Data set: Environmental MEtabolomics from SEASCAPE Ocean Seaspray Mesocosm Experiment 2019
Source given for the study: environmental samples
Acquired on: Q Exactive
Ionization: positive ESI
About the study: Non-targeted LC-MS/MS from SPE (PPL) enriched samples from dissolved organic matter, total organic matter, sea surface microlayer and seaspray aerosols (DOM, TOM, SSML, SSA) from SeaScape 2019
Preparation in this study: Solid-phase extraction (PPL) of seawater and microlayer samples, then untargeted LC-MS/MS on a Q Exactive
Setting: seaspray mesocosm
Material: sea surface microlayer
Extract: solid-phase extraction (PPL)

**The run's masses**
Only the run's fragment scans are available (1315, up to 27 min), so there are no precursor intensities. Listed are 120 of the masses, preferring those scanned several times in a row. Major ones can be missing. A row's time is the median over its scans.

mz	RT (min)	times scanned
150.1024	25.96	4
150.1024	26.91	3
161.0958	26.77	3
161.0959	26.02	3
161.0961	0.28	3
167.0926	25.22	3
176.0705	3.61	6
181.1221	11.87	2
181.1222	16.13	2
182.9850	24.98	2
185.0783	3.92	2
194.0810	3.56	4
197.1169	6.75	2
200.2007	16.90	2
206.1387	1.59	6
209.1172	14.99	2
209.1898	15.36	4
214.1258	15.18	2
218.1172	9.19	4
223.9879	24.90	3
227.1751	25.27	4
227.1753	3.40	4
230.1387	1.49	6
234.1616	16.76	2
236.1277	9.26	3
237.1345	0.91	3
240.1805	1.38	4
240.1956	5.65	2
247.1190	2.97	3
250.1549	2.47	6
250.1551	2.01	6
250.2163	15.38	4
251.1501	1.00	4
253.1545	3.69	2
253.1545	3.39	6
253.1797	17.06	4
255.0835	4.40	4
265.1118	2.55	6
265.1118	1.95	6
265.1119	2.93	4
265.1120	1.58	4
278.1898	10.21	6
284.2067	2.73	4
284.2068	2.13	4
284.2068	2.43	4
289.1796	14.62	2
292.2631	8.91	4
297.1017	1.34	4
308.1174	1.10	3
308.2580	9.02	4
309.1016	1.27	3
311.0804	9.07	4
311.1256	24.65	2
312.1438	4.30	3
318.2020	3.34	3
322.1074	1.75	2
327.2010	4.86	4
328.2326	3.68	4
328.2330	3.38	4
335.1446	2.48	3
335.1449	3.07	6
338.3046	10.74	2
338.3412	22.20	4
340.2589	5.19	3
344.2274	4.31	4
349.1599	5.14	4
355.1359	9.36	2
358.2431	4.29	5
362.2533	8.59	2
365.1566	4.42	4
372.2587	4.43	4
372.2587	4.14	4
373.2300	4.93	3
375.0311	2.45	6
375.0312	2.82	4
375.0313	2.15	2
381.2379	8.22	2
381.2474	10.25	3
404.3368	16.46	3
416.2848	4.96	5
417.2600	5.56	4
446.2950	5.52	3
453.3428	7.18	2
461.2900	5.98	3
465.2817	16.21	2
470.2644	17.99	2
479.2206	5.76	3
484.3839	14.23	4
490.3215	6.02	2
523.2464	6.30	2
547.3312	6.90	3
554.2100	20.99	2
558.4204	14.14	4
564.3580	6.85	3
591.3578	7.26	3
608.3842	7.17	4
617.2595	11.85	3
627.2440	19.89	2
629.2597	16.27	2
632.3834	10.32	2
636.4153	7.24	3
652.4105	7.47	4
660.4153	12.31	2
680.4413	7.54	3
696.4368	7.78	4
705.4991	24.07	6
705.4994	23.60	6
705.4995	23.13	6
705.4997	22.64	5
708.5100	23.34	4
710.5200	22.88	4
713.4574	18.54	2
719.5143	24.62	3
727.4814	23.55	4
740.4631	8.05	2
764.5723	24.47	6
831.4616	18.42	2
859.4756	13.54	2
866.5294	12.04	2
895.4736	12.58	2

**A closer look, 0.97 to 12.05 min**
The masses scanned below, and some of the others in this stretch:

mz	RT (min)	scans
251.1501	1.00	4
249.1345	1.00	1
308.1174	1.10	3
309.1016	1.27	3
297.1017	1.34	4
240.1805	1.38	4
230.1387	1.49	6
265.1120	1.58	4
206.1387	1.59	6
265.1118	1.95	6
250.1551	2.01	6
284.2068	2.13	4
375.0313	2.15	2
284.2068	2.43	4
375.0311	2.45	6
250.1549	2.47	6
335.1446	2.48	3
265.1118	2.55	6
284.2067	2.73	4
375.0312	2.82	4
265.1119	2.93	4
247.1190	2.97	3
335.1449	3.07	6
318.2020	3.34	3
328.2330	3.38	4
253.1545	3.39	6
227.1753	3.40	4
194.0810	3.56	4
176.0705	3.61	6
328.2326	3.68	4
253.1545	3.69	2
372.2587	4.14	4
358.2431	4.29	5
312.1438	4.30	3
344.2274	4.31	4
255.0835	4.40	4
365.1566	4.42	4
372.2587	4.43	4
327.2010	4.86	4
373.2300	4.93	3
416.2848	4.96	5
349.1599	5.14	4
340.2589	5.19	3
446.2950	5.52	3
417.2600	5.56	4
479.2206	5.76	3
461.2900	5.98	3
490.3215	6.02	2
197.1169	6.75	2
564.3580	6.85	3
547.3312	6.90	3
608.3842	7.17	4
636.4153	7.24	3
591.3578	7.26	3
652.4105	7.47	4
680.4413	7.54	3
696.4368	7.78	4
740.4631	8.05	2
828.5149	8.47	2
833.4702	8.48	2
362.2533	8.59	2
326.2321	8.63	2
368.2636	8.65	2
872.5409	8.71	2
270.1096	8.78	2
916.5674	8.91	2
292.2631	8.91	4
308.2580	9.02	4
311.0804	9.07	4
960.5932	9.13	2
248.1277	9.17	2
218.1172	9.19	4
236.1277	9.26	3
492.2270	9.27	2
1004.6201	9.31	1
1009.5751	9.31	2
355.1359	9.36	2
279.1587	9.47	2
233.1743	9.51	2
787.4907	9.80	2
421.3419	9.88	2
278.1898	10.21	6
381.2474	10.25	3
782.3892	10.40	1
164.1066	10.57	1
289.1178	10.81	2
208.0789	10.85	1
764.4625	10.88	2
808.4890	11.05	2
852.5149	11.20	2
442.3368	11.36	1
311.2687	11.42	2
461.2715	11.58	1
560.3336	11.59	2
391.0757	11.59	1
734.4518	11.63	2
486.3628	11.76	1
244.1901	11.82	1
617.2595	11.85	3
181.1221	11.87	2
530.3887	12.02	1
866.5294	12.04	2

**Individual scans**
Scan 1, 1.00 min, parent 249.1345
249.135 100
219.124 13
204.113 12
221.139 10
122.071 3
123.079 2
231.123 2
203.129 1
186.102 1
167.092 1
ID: Best ion formula, uncertain: C12H17N4O2+. Estimated probability 0.51.
Assigned peaks: 122.071 = C6H8N3+ (C6H9NO2 lost) | 123.079 = C6H9N3+• | 167.092 = C7H11N4O+ (C5H6O lost) | 186.102 = C11H12N3+ (CH5NO2 lost) | 203.129 = C11H15N4+ (CH2O2 lost) | 204.113 = C11H14N3O+ (CH3NO lost) | 219.124 = C11H15N4O+ (CH2O lost) | 231.123 = C12H15N4O+ (H2O lost) | 249.135 = C12H17N4O2+ precursor

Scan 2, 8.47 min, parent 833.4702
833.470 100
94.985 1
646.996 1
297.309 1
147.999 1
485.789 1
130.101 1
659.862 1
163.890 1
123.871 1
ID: Best ion formula, uncertain: C36H74NaO19+. This ion alone may not settle the call.

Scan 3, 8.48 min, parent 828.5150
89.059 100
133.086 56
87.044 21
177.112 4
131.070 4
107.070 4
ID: Likely OCCOCCOCCOCCOCCOCCOCCOCCOCCOCCOCCOCCOCCOCCOCCOCCOCCOCCO (C36H74O19, [M+NH4]+). Estimated probability 0.70.
Possible structures for C36H74O19 [M+NH4]+ (probability): 70% OCCOCCOCCOCCOCCOCCOCCOCCOCCOCCOCCOCCOCCOCCOCCOCCOCCOCCO | 30% something else
Assigned peaks: 87.044 = C4H7O2+ | 89.059 = C4H9O2+ (*CCOCCO) | 107.070 = C4H11O3+ (*OCCOCCO) | 131.070 = C6H11O3+ | 133.086 = C6H13O3+ (*CCOCCOCCO) | 177.112 = C8H17O4+ (*CCOCCOCCOCCO)

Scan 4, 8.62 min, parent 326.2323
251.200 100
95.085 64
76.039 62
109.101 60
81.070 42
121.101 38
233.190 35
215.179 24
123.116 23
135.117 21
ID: A weak lead: FA 16:2;O amide of glycine, C18H31NO4, [M+H]+. Estimated probability 0.70.
Assigned peaks: 76.039 = C2H6NO2+ | 81.070 = C6H9+ | 95.085 = C7H11+ | 109.101 = C8H13+ | 121.101 = C9H13+ | 123.116 = C9H15+ | 135.117 = C10H15+ (C8H17NO4 lost) | 215.179 = C16H23+ | 233.190 = C16H25O+ (C2H7NO3 lost) | 251.200 = C16H27O2+ (C2H5NO2 lost)

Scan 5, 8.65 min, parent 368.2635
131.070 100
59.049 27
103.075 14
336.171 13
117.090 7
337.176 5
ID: Likely formula C17H34O7 ([M+NH4]+, ion C17H38NO7+). A better scan would help confirm this. Estimated probability 0.92.
Assigned peaks: 59.049 = C3H7O+ | 103.075 = C5H11O2+ | 117.090 = C6H13O2+ | 131.070 = C6H11O3+

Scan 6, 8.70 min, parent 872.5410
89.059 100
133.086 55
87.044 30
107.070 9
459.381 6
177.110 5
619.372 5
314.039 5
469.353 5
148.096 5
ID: Likely OCCOCCOCCOCCOCCOCCOCCOCCOCCOCCOCCOCCOCCOCCOCCOCCOCCOCCOCCO (C38H78O20, [M+NH4]+). Estimated probability 0.71. Class: Organooxygen compounds.
Possible structures for C38H78O20 [M+NH4]+ (probability): 71% OCCOCCOCCOCCOCCOCCOCCOCCOCCOCCOCCOCCOCCOCCOCCOCCOCCOCCOCCO | 29% something else
Assigned peaks: 87.044 = C4H7O2+ | 89.059 = C4H9O2+ (*CCOCCO) | 107.070 = C4H11O3+ (*OCCOCCO) | 133.086 = C6H13O3+ (*CCOCCOCCO) | 459.381 = C30H51O3+ | 469.353 = C27H49O6+

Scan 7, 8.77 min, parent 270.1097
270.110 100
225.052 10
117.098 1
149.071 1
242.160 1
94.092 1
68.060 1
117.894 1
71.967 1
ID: Best ion formula, uncertain: C14H17NNaO3+. Estimated probability 0.51.
Possible structures for C14H17NO3 [M+Na]+ (probability): 20% Cc1c(C)c2ccc(O)c(CN(C)C)c2oc1=O | 5% CCc1cc(=O)oc2c(CN(C)C)c(O)ccc12 | 75% something else
Assigned peaks: 225.052 = C12H10NaO3+ (C2H7N lost) | 270.110 = C14H17NNaO3+ precursor

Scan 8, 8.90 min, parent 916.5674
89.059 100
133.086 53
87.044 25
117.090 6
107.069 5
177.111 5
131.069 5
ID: Likely OCCOCCOCCOCCOCCOCCOCCOCCOCCOCCOCCOCCOCCOCCOCCOCCOCCOCCOCCOCCO (C40H82O21, [M+NH4]+). Estimated probability 0.76. Class: Organooxygen compounds.
Possible structures for C40H82O21 [M+NH4]+ (probability): 76% OCCOCCOCCOCCOCCOCCOCCOCCOCCOCCOCCOCCOCCOCCOCCOCCOCCOCCOCCOCCO | 24% something else
Assigned peaks: 87.044 = C4H7O2+ | 89.059 = C4H9O2+ (*CCOCCO) | 107.069 = C4H11O3+ (*OCCOCCO) | 117.090 = C6H13O2+ | 131.069 = C6H11O3+ | 133.086 = C6H13O3+ (*CCOCCOCCO) | 177.111 = C8H17O4+ (*CCOCCOCCOCCO)

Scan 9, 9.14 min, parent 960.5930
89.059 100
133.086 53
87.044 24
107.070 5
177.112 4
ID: Likely OCCOCCOCCOCCOCCOCCOCCOCCOCCOCCOCCOCCOCCOCCOCCOCCOCCOCCOCCOCCOCCO (C42H86O22, [M+NH4]+). Estimated probability 0.77. Class: Organooxygen compounds.
Possible structures for C42H86O22 [M+NH4]+ (probability): 77% OCCOCCOCCOCCOCCOCCOCCOCCOCCOCCOCCOCCOCCOCCOCCOCCOCCOCCOCCOCCOCCO | 23% something else
Assigned peaks: 87.044 = C4H7O2+ | 89.059 = C4H9O2+ (*CCOCCO) | 107.070 = C4H11O3+ (*OCCOCCO) | 133.086 = C6H13O3+ (*CCOCCOCCO) | 177.112 = C8H17O4+ (*CCOCCOCCOCCO)

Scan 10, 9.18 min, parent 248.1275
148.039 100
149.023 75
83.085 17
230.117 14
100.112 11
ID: Likely 2-(cyclohexylcarbamoyl)benzoic acid, O=C(O)c1ccccc1C(=O)NC1CCCCC1 (C14H17NO3, [M+H]+). Estimated probability 0.76. Class: Benzene and substituted derivatives.
Possible structures for C14H17NO3 [M+H]+ (probability): 76% 2-(cyclohexylcarbamoyl)benzoic acid, O=C(O)c1ccccc1C(=O)NC1CCCCC1 | 24% something else
Assigned peaks: 83.085 = C6H11+ (*C1CCCCC1) | 100.112 = C6H14N+ (*NC1CCCCC1) | 148.039 = C8H6NO2+ (C6H12O lost) | 149.023 = C8H5O3+ (*C(=O)c1ccccc1C(=O)O) | 230.117 = C14H16NO2+ (H2O lost)

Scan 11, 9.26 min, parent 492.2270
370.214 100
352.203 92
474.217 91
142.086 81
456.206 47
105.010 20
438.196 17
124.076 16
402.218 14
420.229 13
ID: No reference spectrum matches. No formula scored well. Neutral losses: H2O to 474.217, 2 H2O to 456.206, 3 H2O to 438.196. Low-mass fragments fit 142.086 C7H12NO2+, 124.076 C7H10NO+.

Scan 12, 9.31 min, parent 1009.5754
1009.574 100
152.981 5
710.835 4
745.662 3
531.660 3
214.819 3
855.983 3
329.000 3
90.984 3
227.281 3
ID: Best ion formula, uncertain: C44H90NaO23+. This ion alone may not settle the call.

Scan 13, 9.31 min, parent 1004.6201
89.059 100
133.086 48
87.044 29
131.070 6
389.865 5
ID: Likely OCCOCCOCCOCCOCCOCCOCCOCCOCCOCCOCCOCCOCCOCCOCCOCCOCCOCCOCCOCCOCCOCCO (C44H90O23, [M+NH4]+). Estimated probability 0.73.
Possible structures for C44H90O23 [M+NH4]+ (probability): 73% OCCOCCOCCOCCOCCOCCOCCOCCOCCOCCOCCOCCOCCOCCOCCOCCOCCOCCOCCOCCOCCOCCO | 27% something else
Assigned peaks: 87.044 = C4H7O2+ | 89.059 = C4H9O2+ (*CCOCCO) | 131.070 = C6H11O3+ | 133.086 = C6H13O3+ (*CCOCCOCCO)

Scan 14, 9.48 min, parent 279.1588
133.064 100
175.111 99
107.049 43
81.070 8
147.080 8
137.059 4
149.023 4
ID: Likely formula C16H22O4 ([M+H]+, ion C16H23O4+). Estimated probability 0.86.
Assigned peaks: 81.070 = C6H9+ (C10H14O4 lost) | 107.049 = C7H7O+ (C9H16O3 lost) | 133.064 = C9H9O+ (C7H14O3 lost) | 137.059 = C8H9O2+ (C8H14O2 lost) | 147.080 = C10H11O+ (C6H12O3 lost) | 149.023 = C8H5O3+ (C8H18O lost) | 175.111 = C12H15O+ (C4H8O3 lost)

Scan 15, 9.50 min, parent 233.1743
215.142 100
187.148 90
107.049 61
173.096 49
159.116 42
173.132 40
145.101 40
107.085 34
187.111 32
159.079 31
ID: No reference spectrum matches. No formula scored well.

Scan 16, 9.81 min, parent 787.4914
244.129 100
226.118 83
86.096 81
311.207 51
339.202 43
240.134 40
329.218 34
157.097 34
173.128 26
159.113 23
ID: Best ion formula, uncertain: C36H67N8O11+. Estimated probability 0.77.
Assigned peaks: 86.096 = C5H12N+ | 157.097 = C7H13N2O2+ | 159.113 = C7H15N2O2+ | 173.128 = C8H17N2O2+ | 226.118 = C10H16N3O3+ | 240.134 = C11H18N3O3+ | 244.129 = C10H18N3O4+ | 311.207 = C15H27N4O3+ | 329.218 = C15H29N4O4+

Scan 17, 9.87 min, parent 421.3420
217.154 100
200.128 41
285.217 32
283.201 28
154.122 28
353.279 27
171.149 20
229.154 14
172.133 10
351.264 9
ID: Best ion formula, uncertain: C25H45N2O3+. Estimated probability 0.81.
Assigned peaks: 154.122 = C9H16NO+ | 171.149 = C9H19N2O+ | 172.133 = C9H18NO2+ | 200.128 = C10H18NO3+ | 217.154 = C10H21N2O3+ | 229.154 = C11H21N2O3+ (C14H24 lost) | 283.201 = C15H27N2O3+ (C10H18 lost) | 285.217 = C15H29N2O3+ (C10H16 lost) | 351.264 = C20H35N2O3+ (C5H10 lost) | 353.279 = C20H37N2O3+ (C5H8 lost)

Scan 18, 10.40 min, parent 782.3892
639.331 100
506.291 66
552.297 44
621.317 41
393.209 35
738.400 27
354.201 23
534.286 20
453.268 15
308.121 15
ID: Best ion formula, uncertain: C33H57N7NaO13+. This ion alone may not settle the call. Estimated probability 0.75.
Assigned peaks: 308.121 = C12H19N3NaO5+ | 639.331 = C27H48N6NaO10+ (C6H9NO3 lost) | 738.400 = C32H57N7NaO11+ (CO2 lost)

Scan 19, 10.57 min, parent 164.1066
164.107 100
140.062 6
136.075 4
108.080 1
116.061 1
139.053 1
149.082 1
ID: Best ion formula, uncertain: C10H14NO+.

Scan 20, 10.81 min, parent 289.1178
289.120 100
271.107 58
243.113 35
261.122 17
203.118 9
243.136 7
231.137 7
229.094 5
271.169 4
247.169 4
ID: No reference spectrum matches. No formula scored well. Neutral losses: H2O to 271.107, CO to 261.122, CH2O2 to 243.113, C3H2O3 to 203.118.

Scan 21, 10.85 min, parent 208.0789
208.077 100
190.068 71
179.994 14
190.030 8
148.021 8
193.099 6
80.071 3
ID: Likely formula C11H13NOS ([M+H]+, ion C11H14NOS+). Estimated probability 0.78.
Assigned peaks: 148.021 = C8H6NS+ (C3H8O lost) | 190.068 = C11H12NS+ (H2O lost) | 208.077 = C11H14NOS+ precursor

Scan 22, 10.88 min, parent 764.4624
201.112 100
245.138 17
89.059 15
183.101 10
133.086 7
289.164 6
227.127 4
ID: Likely formula C34H66O17 ([M+NH4]+, ion C34H70NO17+). Estimated probability 0.83.
Possible structures for C34H66O17 [M+NH4]+ (probability): 15% O=C(O)CCCCCCC(=O)OCCOCCOCCOCCOCCOCCOCCOCCOCCOCCOCCOCCOCCO (in silico) | 85% something else
Assigned peaks: 89.059 = C4H9O2+ | 133.086 = C6H13O3+ | 183.101 = C10H15O3+ | 201.112 = C10H17O4+ | 227.127 = C12H19O4+ | 245.138 = C12H21O5+ | 289.164 = C14H25O6+

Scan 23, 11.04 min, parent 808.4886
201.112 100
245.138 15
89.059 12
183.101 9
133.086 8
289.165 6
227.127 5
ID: Likely formula C36H70O18 ([M+NH4]+, ion C36H74NO18+). Estimated probability 0.89.
Possible structures for C36H70O18 [M+NH4]+ (probability): 15% O=C(O)CCCCCCC(=O)OCCOCCOCCOCCOCCOCCOCCOCCOCCOCCOCCOCCOCCOCCO (in silico) | 5% O=C(CCCCCCC(=O)OCCOCCOCCOCCOCCOCCOCCO)OCCOCCOCCOCCOCCOCCOCCO (in silico) | 80% something else
Assigned peaks: 89.059 = C4H9O2+ | 133.086 = C6H13O3+ | 183.101 = C10H15O3+ | 201.112 = C10H17O4+ | 227.127 = C12H19O4+ | 245.138 = C12H21O5+ | 289.165 = C14H25O6+

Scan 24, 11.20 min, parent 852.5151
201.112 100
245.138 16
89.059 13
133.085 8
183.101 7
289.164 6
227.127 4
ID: Likely formula C38H74O19 ([M+NH4]+, ion C38H78NO19+). Estimated probability 0.70.
Possible structures for C38H74O19 [M+NH4]+ (probability): 16% O=C(O)CCCCCCC(=O)OCCOCCOCCOCCOCCOCCOCCOCCOCCOCCOCCOCCOCCOCCOCCO (in silico) | 84% something else
Assigned peaks: 89.059 = C4H9O2+ | 133.085 = C6H13O3+ | 183.101 = C10H15O3+ | 201.112 = C10H17O4+ | 227.127 = C12H19O4+ | 245.138 = C12H21O5+ | 289.164 = C14H25O6+

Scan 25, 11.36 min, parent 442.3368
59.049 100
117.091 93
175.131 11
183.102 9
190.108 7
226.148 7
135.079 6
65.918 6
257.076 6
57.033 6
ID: Likely PPG (7), CC(O)COC(C)COC(C)COC(C)COC(C)COC(C)COC(C)CO (C21H44O8, [M+NH4]+). Estimated probability 0.82.
Possible structures for C21H44O8 [M+NH4]+ (probability): 82% PPG (7), CC(O)COC(C)COC(C)COC(C)COC(C)COC(C)COC(C)CO | 3% CC(O)COCC(C)OCC(C)OCC(C)OCC(C)OCC(C)OCC(C)O | 15% something else
Assigned peaks: 57.033 = C3H5O+ | 59.049 = C3H7O+ | 117.091 = C6H13O2+ | 135.079 = C9H11O+ | 183.102 = C10H15O3+

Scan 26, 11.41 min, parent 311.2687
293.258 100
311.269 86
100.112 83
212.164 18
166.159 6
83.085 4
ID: Tentatively 1,8-diazacycloicosane-9,20-dione, O=C1CCCCCCCCCCC(=O)NCCCCCCN1 (C18H34N2O2, [M+H]+). Estimated probability 0.52.
Possible structures for C18H34N2O2 [M+H]+ (probability): 52% 1,8-diazacycloicosane-9,20-dione, O=C1CCCCCCCCCCC(=O)NCCCCCCN1 | 48% something else
Assigned peaks: 83.085 = C6H11+ | 100.112 = C6H14N+ | 166.159 = C11H20N+ (C7H15NO2 lost) | 212.164 = C12H22NO2+ (C6H13N lost) | 293.258 = C18H33N2O+ (H2O lost) | 311.269 = C18H35N2O2+ precursor

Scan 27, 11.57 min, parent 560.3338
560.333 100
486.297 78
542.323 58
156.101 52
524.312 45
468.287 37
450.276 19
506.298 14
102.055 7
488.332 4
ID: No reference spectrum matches. No formula scored well. Neutral losses: H2O to 542.323, 2 H2O to 524.312. Low-mass fragments fit 156.101 C8H14NO2+, 102.055 C4H8NO2+.

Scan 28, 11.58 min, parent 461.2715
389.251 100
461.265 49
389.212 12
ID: Likely formula C21H42O9 ([M+Na]+, ion C21H42NaO9+). Estimated probability 0.85. Class: Organooxygen compounds. A better scan would help confirm this.
Possible structures for C21H42O9 [M+Na]+ (probability): 8% CC(O)COC(C)COC(C)COC(C)COC(C)COC(C)COC(C)C(=O)O (in silico) | 5% CC(O)COC(C)COC(C)COC(C)COC(C)COC(C)COCCC(=O)O | 3% CC(=O)COC(C)COC(CO)COC(C)COC(C)COC(C)COC(C)CO (in silico) | 84% something else
Assigned peaks: 389.212 = C17H34NaO8+ (C4H8O lost) | 389.251 = C18H38NaO7+ (C3H4O2 lost)

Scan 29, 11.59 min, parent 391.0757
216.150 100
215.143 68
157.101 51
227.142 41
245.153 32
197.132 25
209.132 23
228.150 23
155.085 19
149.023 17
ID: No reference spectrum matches. Candidate ion formulas, none certain: C17H20BrN4O2+, score 0.38. Low-mass fragments fit 157.101 C12H13+, 155.085 C12H11+.

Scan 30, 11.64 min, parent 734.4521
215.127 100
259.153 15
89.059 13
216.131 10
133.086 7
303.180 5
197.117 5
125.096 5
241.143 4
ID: Likely formula C33H64O16 ([M+NH4]+, ion C33H68NO16+). Estimated probability 0.86.
Assigned peaks: 89.059 = C4H9O2+ | 125.096 = C8H13O+ | 133.086 = C6H13O3+ | 197.117 = C11H17O3+ | 215.127 = C11H19O4+ | 241.143 = C13H21O4+ | 259.153 = C13H23O5+ | 303.180 = C15H27O6+

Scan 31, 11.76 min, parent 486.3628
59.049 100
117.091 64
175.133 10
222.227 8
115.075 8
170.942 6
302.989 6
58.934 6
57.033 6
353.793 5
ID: Best ion formula, uncertain: C23H52NO9+. Estimated probability 0.57.
Possible structures for C23H48O9 [M+NH4]+ (probability): 11% CC(CO)OCC(C)OCC(C)OCC(C)OCC(C)OCC(C)OCC(C)OCCO (in silico) | 3% CC(O)COC(C)COC(C)COC(C)COC(C)COC(C)COC(C)COCCO (in silico) | 86% something else
Assigned peaks: 57.033 = C3H5O+ | 59.049 = C3H7O+ | 115.075 = C6H11O2+ | 117.091 = C6H13O2+ | 175.133 = C9H19O3+

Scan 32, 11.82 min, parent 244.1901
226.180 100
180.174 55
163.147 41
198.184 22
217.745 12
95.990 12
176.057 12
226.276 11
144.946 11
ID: Likely formula C13H25NO3 ([M+H]+, ion C13H26NO3+). Estimated probability 0.93.
Possible structures for C13H25NO3 [M+H]+ (probability): 8% 13-amino-13-oxotridecanoic acid, NC(=O)CCCCCCCCCCCC(=O)O (in silico) | 5% N-Undecanoylglycine, CCCCCCCCCCC(=O)NCC(=O)O | 4% NCCCC(=O)CCCCCCCCC(=O)O (in silico) | 83% something else
Assigned peaks: 163.147 = C12H19+ | 180.174 = C12H22N+ (CH2O2 + H2O lost) | 198.184 = C12H24NO+ (CH2O2 lost) | 226.180 = C13H24NO2+ (H2O lost)

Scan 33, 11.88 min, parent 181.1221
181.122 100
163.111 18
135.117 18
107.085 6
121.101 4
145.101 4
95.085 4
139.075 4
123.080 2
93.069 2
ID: Likely Dihydroactinidiolide, CC1(C)CCCC2(C)OC(=O)C=C12 (C11H16O2, [M+H]+). Estimated probability 0.84. Class: Benzofurans.
Possible structures for C11H16O2 [M+H]+ (probability): 84% Dihydroactinidiolide, CC1(C)CCCC2(C)OC(=O)C=C12 | 16% something else
Assigned peaks: 93.069 = C7H9+ (C4H8O2 lost) | 95.085 = C7H11+ (C4H6O2 lost) | 107.085 = C8H11+ (C3H6O2 lost) | 121.101 = C9H13+ (C2H4O2 lost) | 123.080 = C8H11O+ (C3H6O lost) | 135.117 = C10H15+ (CH2O2 lost) | 139.075 = C8H11O2+ (C3H6 lost) | 145.101 = C11H13+ (2 H2O lost) | 163.111 = C11H15O+ (H2O lost) | 181.122 = C11H17O2+ precursor

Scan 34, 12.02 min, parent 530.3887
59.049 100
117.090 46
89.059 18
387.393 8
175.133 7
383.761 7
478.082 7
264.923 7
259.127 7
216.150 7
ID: Likely formula C25H52O10 ([M+NH4]+, ion C25H56NO10+). Estimated probability 0.75.
Assigned peaks: 59.049 = C3H7O+ | 89.059 = C4H9O2+ | 117.090 = C6H13O2+ | 175.133 = C9H19O3+

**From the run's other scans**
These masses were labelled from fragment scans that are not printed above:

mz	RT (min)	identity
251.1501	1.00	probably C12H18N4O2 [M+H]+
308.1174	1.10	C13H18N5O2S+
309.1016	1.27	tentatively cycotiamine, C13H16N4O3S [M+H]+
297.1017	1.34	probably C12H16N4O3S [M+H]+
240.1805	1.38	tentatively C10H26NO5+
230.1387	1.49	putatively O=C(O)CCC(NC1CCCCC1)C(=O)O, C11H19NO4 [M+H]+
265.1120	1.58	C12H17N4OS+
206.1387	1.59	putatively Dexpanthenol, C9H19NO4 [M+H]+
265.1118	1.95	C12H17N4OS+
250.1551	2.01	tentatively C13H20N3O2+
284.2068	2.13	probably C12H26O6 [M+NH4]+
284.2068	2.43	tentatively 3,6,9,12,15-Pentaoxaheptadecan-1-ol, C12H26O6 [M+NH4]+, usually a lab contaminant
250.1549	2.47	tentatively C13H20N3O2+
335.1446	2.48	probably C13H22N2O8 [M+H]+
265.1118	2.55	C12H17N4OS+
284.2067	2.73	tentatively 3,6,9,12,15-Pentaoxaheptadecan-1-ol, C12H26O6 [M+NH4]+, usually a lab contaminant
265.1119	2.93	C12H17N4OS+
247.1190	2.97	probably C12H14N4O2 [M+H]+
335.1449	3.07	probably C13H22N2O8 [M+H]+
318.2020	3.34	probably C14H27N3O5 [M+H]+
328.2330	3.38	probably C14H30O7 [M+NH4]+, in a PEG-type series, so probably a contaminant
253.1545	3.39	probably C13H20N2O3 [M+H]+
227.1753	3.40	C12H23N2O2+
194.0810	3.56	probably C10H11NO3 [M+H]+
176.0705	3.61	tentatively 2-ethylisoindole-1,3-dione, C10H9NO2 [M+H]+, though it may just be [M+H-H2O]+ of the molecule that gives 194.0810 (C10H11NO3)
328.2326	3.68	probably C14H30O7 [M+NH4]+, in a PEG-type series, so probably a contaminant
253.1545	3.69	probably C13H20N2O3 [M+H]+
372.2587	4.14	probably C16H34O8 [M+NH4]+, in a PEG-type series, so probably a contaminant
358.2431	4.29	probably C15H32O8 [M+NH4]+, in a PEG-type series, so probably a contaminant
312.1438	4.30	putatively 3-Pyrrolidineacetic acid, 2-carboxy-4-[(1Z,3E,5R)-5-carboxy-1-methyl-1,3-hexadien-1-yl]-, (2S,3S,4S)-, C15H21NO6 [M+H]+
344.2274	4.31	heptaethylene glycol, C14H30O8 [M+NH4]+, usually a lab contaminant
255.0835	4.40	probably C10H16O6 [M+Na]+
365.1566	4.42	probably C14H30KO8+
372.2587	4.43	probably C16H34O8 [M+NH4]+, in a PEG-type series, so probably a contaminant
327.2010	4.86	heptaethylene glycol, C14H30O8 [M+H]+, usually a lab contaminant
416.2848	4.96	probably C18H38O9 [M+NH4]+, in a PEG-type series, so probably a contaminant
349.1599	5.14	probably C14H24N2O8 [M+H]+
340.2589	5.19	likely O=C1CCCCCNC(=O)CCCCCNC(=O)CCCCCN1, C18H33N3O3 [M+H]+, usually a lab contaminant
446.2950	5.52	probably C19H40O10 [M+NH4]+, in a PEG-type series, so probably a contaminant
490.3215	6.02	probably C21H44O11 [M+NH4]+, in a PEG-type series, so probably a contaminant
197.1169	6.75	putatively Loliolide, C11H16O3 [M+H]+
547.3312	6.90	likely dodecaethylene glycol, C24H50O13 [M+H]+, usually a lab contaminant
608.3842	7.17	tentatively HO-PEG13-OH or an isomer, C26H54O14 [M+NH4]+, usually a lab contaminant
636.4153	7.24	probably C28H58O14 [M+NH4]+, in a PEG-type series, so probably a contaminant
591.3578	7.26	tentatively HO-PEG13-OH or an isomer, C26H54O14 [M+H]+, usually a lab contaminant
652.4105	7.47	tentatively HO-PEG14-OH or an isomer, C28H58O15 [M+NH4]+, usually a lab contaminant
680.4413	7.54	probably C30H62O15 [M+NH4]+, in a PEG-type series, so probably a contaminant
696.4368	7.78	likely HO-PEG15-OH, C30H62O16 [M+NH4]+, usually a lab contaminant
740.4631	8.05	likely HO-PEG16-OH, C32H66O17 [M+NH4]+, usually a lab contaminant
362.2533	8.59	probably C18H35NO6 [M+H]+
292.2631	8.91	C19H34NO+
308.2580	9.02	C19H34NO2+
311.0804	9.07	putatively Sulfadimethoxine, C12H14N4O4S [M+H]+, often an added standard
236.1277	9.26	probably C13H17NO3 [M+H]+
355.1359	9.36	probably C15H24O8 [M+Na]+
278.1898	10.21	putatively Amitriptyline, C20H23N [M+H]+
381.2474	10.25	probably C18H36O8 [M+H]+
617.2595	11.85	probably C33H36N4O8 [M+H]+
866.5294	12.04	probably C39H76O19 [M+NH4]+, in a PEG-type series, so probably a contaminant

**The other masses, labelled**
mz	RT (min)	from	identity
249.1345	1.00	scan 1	tentatively C12H17N4O2+
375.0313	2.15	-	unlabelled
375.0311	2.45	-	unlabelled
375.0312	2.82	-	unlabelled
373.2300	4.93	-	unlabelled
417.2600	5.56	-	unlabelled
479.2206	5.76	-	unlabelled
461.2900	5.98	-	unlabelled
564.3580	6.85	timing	probably [M+NH4]+ of the molecule that gives 547.3312 (likely dodecaethylene glycol), usually a lab contaminant
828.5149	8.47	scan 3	likely OCCOCCOCCOCCOCCOCCOCCOCCOCCOCCOCCOCCOCCOCCOCCOCCOCCOCCO, C36H74O19 [M+NH4]+, usually a lab contaminant
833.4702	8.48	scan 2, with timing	probably [M+Na]+ of the molecule that gives 828.5149 (C36H74O19), usually a lab contaminant
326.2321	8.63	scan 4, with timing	tentatively FA 16:2;O amide of glycine, C18H31NO4 [M+H]+, though it may just be [M+H-2H2O]+ of the molecule that gives 362.2533 (C18H35NO6)
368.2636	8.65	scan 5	probably C17H34O7 [M+NH4]+
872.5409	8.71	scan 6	likely OCCOCCOCCOCCOCCOCCOCCOCCOCCOCCOCCOCCOCCOCCOCCOCCOCCOCCOCCO, C38H78O20 [M+NH4]+, usually a lab contaminant
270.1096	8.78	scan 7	tentatively C14H17NNaO3+
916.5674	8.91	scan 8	likely OCCOCCOCCOCCOCCOCCOCCOCCOCCOCCOCCOCCOCCOCCOCCOCCOCCOCCOCCOCCO, C40H82O21 [M+NH4]+, usually a lab contaminant
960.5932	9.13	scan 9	likely OCCOCCOCCOCCOCCOCCOCCOCCOCCOCCOCCOCCOCCOCCOCCOCCOCCOCCOCCOCCOCCO, C42H86O22 [M+NH4]+, usually a lab contaminant
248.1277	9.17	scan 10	likely 2-(cyclohexylcarbamoyl)benzoic acid, C14H17NO3 [M+H]+
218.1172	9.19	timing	probably [M+H-H2O]+ of the molecule that gives 236.1277 (C13H17NO3)
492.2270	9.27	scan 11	unlabelled
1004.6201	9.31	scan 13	likely OCCOCCOCCOCCOCCOCCOCCOCCOCCOCCOCCOCCOCCOCCOCCOCCOCCOCCOCCOCCOCCOCCO, C44H90O23 [M+NH4]+, usually a lab contaminant
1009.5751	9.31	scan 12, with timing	probably [M+Na]+ of the molecule that gives 1004.6201 (C44H90O23), usually a lab contaminant
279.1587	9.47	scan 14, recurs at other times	probably C16H22O4 [M+H]+ (perhaps background, or a peak's tail)
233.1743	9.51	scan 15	unlabelled
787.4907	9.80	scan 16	tentatively C36H67N8O11+
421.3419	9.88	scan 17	tentatively C25H45N2O3+
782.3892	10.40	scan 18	tentatively C33H57N7NaO13+
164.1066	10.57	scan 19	tentatively C10H14NO+
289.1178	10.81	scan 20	unlabelled
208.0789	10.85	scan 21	probably C11H13NOS [M+H]+
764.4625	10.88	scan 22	probably C34H66O17 [M+NH4]+, in a PEG-type series, so probably a contaminant
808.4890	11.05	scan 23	probably C36H70O18 [M+NH4]+, in a PEG-type series, so probably a contaminant
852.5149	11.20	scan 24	probably C38H74O19 [M+NH4]+, in a PEG-type series, so probably a contaminant
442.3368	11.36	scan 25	likely PPG (7), C21H44O8 [M+NH4]+, usually a lab contaminant
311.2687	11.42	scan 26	tentatively 1,8-diazacycloicosane-9,20-dione, C18H34N2O2 [M+H]+, usually a lab contaminant
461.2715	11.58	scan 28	probably C21H42O9 [M+Na]+
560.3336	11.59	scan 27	unlabelled
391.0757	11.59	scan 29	unlabelled
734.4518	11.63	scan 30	probably C33H64O16 [M+NH4]+, in a PEG-type series, so probably a contaminant
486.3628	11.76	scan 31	tentatively C23H52NO9+
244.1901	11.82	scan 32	probably C13H25NO3 [M+H]+
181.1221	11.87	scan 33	likely Dihydroactinidiolide, C11H16O2 [M+H]+
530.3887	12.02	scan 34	probably C25H52O10 [M+NH4]+

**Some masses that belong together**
- At 6.90 min, 2 masses probably come from one molecule, likely dodecaethylene glycol (C24H50O13), usually a lab contaminant: 547.3312 [M+H]+ and 564.3580 [M+NH4]+.
- At 8.47 min, 2 masses probably come from one molecule, likely OCCOCCOCCOCCOCCOCCOCCOCCOCCOCCOCCOCCOCCOCCOCCOCCOCCOCCO (C36H74O19), usually a lab contaminant: 828.5149 [M+NH4]+ and 833.4702 [M+Na]+.
- At 9.26 min, 2 masses probably come from one molecule, C13H17NO3: 236.1277 [M+H]+ and 218.1172 [M+H-H2O]+.
- At 9.31 min, 2 masses probably come from one molecule, likely OCCOCCOCCOCCOCCOCCOCCOCCOCCOCCOCCOCCOCCOCCOCCOCCOCCOCCOCCOCCOCCOCCO (C44H90O23), usually a lab contaminant: 1004.6201 [M+NH4]+ and 1009.5751 [M+Na]+.